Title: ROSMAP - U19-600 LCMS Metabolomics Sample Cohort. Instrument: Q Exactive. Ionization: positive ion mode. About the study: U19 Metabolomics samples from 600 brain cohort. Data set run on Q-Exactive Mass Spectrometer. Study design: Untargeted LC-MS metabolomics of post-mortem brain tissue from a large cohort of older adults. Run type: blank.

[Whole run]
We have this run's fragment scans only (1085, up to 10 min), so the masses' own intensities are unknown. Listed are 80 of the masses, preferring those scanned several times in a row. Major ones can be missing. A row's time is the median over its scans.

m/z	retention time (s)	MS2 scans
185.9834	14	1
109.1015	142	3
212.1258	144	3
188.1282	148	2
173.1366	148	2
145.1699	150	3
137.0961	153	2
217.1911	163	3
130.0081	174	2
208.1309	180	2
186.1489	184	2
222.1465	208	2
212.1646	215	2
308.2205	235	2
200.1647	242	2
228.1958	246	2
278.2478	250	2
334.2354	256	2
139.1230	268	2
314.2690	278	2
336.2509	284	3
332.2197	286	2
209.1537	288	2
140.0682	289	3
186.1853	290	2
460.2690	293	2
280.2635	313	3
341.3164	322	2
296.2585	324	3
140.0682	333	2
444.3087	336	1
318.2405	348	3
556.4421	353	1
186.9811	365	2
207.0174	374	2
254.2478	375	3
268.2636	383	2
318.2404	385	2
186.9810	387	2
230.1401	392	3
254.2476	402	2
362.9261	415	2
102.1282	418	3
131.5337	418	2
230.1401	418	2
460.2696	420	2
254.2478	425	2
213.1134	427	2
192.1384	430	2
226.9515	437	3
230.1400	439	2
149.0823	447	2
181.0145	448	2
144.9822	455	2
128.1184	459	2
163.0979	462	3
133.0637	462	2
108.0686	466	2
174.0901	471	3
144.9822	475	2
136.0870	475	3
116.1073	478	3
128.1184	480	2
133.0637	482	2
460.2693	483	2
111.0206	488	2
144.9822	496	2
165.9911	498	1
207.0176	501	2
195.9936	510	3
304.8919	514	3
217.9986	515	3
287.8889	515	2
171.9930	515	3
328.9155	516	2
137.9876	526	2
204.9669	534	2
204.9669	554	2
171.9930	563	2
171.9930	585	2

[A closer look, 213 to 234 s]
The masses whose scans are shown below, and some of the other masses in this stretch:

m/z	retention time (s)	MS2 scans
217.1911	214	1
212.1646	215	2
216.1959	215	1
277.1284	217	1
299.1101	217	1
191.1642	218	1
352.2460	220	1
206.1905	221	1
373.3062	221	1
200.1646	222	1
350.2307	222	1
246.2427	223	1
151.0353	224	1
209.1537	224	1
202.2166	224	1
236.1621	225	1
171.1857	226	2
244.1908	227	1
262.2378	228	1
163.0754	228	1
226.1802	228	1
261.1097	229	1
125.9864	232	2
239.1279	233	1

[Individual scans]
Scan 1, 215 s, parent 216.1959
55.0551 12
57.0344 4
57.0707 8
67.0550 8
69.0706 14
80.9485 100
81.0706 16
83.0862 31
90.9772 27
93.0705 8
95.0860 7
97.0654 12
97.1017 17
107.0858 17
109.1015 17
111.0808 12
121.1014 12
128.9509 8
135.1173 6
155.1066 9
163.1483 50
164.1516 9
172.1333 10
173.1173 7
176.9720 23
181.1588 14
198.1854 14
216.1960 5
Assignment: Ion formula C12H26NO2+; adduct and structure open. (p = 1.00).
Peak formulas, by exact mass: 216.1960 C12H26NO2+ precursor | 198.1854 C12H24NO+ (H2O lost) | 181.1588 C12H21O+ (H2O + NH3 lost) | 172.1333 C9H18NO2+ (C3H8 lost) | 163.1483 C12H19+ (2 H2O + NH3 lost) | 135.1173 C10H15+ | 121.1014 C9H13+ | 111.0808 C7H11O+ | 109.1015 C8H13+ | 107.0858 C8H11+ | 97.1017 C7H13+ | 97.0654 C6H9O+ | 95.0860 C7H11+ | 93.0705 C7H9+ | 83.0862 C6H11+ | 81.0706 C6H9+ | 69.0706 C5H9+ | 67.0550 C5H7+ | 57.0707 C4H9+ | 57.0344 C3H5O+ | 55.0551 C4H7+

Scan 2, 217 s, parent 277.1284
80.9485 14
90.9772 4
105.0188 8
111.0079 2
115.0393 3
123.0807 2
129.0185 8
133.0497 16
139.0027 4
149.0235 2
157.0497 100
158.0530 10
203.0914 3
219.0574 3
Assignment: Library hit: Triethyl citrate; C12H20O7; [M+H]+; O(CC)C(=O)CC(O)(CC(=O)OCC)C(=O)OCC. Compound class: Organic acids and derivatives / Carboxylic acids and derivatives.
Peak formulas, by exact mass: 203.0914 C9H15O5+ (C3H6O2 lost) | 157.0497 C7H9O4+ | 133.0497 C5H9O4+ | 129.0185 C5H5O4+ | 115.0393 C5H7O3+ | 111.0079 C5H3O3+ | 105.0188 C3H5O4+

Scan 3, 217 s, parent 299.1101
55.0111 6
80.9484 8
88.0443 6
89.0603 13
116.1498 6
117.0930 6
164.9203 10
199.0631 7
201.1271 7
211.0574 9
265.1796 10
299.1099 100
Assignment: Comes out with scan 2, and the two masses fit one molecule, C12H20O7, as [M+H]+ there and [M+Na]+ here. So this ion is probably C12H20NaO7+.

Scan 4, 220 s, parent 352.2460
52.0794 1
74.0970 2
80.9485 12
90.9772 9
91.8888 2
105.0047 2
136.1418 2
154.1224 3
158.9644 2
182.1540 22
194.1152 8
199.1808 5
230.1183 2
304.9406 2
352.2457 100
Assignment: Best ion formula, uncertain: C18H35NNaO4+. Another ion of the same compound would help confirm this. (p = 0.65).
Peak formulas, by exact mass: 352.2457 C18H35NNaO4+ precursor | 194.1152 C9H17NNaO2+ | 182.1540 C11H20NO+ | 154.1224 C9H16NO+ | 74.0970 C4H12N+

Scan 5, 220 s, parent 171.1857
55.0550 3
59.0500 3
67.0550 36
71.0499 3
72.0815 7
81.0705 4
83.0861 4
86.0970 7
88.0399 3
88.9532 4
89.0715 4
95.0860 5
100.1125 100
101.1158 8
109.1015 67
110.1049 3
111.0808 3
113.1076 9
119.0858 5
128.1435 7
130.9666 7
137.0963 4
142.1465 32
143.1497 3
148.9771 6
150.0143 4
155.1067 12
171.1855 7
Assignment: Likely formula C10H22N2 ([M+H]+, ion C10H23N2+). (p = 0.84).
Peak formulas, by exact mass: 171.1855 C10H23N2+ precursor | 128.1435 C8H18N+ (C2H5N lost) | 113.1076 C6H13N2+ (C4H10 lost) | 100.1125 C6H14N+ (C4H9N lost) | 86.0970 C5H12N+ (C5H11N lost) | 83.0861 C6H11+ (C4H12N2 lost) | 72.0815 C4H10N+ (C6H13N lost) | 67.0550 C5H7+

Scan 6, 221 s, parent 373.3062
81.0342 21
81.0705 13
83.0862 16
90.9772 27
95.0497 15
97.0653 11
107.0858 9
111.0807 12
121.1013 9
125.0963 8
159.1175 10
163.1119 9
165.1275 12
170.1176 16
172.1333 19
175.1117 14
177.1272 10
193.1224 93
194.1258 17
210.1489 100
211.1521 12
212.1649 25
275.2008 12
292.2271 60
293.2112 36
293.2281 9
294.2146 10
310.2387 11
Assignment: Fragments with one fitting formula: 159.1175 C12H15+, 125.0963 C8H13O+, 121.1013 C9H13+, 111.0807 C7H11O+, 107.0858 C8H11+, 97.0653 C6H9O+, 95.0497 C6H7O+, 83.0862 C6H11+, 81.0705 C6H9+, 81.0342 C5H5O+. Tentative formulas, best first: C20H41N2O4+, score 0.37. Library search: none.

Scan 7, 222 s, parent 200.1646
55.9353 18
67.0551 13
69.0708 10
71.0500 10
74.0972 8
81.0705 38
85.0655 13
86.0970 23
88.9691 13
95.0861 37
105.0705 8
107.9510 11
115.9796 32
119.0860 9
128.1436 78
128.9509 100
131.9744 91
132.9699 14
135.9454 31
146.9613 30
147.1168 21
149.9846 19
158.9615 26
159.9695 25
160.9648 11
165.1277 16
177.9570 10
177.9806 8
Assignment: Best ion formula, uncertain: C11H22NO2+. Much of the strong signal is not assigned to this ion.

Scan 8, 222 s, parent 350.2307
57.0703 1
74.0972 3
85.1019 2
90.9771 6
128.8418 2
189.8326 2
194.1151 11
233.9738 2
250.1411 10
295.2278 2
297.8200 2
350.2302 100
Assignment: Ion formula C18H33NNaO4+; adduct and structure open. A better scan would help confirm this. (p = 0.95).
Peak formulas, by exact mass: 350.2302 C18H33NNaO4+ precursor | 295.2278 C18H31O3+ (H2NNaO lost) | 250.1411 C12H21NNaO3+ | 194.1151 C9H17NNaO2+ | 85.1019 C6H13+ | 74.0972 C4H12N+ | 57.0703 C4H9+

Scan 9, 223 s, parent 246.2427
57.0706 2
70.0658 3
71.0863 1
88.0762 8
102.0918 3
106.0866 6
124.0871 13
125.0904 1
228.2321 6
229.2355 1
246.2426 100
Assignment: Ion formula C14H32NO2+; adduct and structure open. (p = 1.00). Class: Fatty Acyls.
Peak formulas, by exact mass: 246.2426 C14H32NO2+ precursor | 228.2321 C14H30NO+ (H2O lost) | 71.0863 C5H11+ | 57.0706 C4H9+

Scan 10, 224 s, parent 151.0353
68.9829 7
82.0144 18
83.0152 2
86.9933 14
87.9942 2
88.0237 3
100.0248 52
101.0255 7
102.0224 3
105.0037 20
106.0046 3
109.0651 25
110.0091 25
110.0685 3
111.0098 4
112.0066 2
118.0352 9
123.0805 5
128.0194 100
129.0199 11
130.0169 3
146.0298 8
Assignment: Likely magnesium adduct ion: MgC5H7N2O2+. (p = 0.79)

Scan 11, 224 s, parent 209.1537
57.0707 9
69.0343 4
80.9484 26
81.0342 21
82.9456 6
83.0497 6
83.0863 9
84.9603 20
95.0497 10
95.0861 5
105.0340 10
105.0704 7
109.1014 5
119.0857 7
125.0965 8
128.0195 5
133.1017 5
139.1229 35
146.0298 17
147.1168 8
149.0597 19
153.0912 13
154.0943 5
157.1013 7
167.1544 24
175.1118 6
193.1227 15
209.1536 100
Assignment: Ion formula C13H21O2+; adduct and structure open. A better scan would help confirm this. (p = 0.97).
Chance of each structure for C13H20O2 [M+H]+: CC(=O)C=CC12OC1(C)CCCC2(C)C, p=0.42 | Nectriatone C, CC(=O)C=CC1(C)C(C)CCC(=O)C1C, p=0.03 | other, p=0.55
Peak formulas, by exact mass: 209.1536 C13H21O2+ precursor | 193.1227 C12H17O2+ (CH4 lost) | 175.1118 C12H15O+ | 157.1013 C12H13+ | 153.0912 C9H13O2+ (C4H8 lost) | 147.1168 C11H15+ (C2H6O2 lost) | 133.1017 C10H13+ (C3H8O2 lost) | 125.0965 C8H13O+ (C5H8O lost) | 119.0857 C9H11+ (C4H10O2 lost) | 109.1014 C8H13+ | 105.0704 C8H9+ | 105.0340 C7H5O+ | 95.0861 C7H11+ | 95.0497 C6H7O+ | 83.0863 C6H11+ | 83.0497 C5H7O+ | 81.0342 C5H5O+ | 69.0343 C4H5O+ | 57.0707 C4H9+

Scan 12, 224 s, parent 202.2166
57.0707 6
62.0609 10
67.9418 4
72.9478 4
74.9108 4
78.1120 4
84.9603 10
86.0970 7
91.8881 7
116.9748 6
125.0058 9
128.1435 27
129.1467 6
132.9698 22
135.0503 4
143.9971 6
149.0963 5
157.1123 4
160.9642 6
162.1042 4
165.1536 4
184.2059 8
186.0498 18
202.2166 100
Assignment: Likely formula C12H27NO ([M+H]+, ion C12H28NO+).

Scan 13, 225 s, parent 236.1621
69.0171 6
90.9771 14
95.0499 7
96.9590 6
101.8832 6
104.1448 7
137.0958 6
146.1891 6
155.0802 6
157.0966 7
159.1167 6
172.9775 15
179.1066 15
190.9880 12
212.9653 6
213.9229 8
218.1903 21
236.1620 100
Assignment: Ion formula C12H23NNaO2+; adduct and structure open. Another ion of the same compound would help confirm this.

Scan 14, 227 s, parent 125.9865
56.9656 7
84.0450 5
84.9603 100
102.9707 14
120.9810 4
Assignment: Likely calcium adduct ion: CaC3H4NO2+. (p = 0.65)

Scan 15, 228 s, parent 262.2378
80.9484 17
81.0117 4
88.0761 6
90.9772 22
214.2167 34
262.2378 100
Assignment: Best ion formula, uncertain: C14H32NO3+.

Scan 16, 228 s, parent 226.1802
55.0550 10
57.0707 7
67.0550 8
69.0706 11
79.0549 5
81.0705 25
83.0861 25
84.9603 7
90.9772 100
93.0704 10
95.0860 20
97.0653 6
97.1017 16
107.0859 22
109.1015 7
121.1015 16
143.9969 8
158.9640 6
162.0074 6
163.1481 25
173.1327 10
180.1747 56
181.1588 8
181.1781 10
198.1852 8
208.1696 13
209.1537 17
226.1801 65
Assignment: Best ion formula, uncertain: C13H24NO2+. (p = 0.88).
Peak formulas, by exact mass: 226.1801 C13H24NO2+ precursor | 209.1537 C13H21O2+ (NH3 lost) | 208.1696 C13H22NO+ (H2O lost) | 198.1852 C12H24NO+ (CO lost) | 181.1588 C12H21O+ (CH3NO lost) | 180.1747 C12H22N+ (CH2O2 lost) | 173.1327 C13H17+ (2 H2O + NH3 lost) | 163.1481 C12H19+ (CH5NO2 lost) | 121.1015 C9H13+ | 109.1015 C8H13+ | 107.0859 C8H11+ | 97.1017 C7H13+ | 97.0653 C6H9O+ | 95.0860 C7H11+ | 93.0704 C7H9+ | 83.0861 C6H11+ | 81.0705 C6H9+ | 79.0549 C6H7+ | 69.0706 C5H9+ | 67.0550 C5H7+ | 57.0707 C4H9+ | 55.0550 C4H7+

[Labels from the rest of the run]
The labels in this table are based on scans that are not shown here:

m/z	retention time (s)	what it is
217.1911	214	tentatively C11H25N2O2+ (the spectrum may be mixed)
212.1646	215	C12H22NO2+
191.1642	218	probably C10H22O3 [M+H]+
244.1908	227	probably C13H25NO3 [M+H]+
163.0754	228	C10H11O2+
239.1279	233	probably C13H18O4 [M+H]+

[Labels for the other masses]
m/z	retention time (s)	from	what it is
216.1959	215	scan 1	C12H26NO2+
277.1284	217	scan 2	putatively Triethyl citrate, C12H20O7 [M+H]+, usually a lab contaminant
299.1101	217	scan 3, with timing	probably [M+Na]+ of the molecule that gives 277.1284 (putatively Triethyl citrate), usually a lab contaminant
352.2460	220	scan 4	tentatively C18H35NNaO4+
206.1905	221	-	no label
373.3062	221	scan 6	no label
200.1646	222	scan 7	tentatively C11H22NO2+ (the spectrum may be mixed)
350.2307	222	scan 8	probably C18H33NNaO4+
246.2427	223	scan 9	C14H32NO2+
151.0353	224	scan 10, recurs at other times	probably a magnesium adduct ion (perhaps background, or a peak's tail)
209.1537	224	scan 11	probably C13H21O2+
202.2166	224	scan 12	probably C12H27NO [M+H]+
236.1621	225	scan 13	probably C12H23NNaO2+
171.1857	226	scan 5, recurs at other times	probably C10H22N2 [M+H]+ (perhaps background, or a peak's tail)
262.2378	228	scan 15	tentatively C14H32NO3+
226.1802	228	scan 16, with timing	probably [M+H-H2O]+ of the molecule that gives 244.1908 (C13H25NO3)
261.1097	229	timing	probably [M+Na]+ of the molecule that gives 239.1279 (C13H18O4)
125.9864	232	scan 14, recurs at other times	probably a calcium adduct ion (perhaps background, or a peak's tail)

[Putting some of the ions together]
- At 217 s, 2 masses probably come from one molecule, putatively Triethyl citrate (C12H20O7), usually a lab contaminant: 277.1284 [M+H]+ and 299.1101 [M+Na]+.
- At 227 s, 2 masses probably come from one molecule, C13H25NO3: 244.1908 [M+H]+ and 226.1802 [M+H-H2O]+.
- At 233 s, 2 masses probably come from one molecule, C13H18O4: 239.1279 [M+H]+ and 261.1097 [M+Na]+.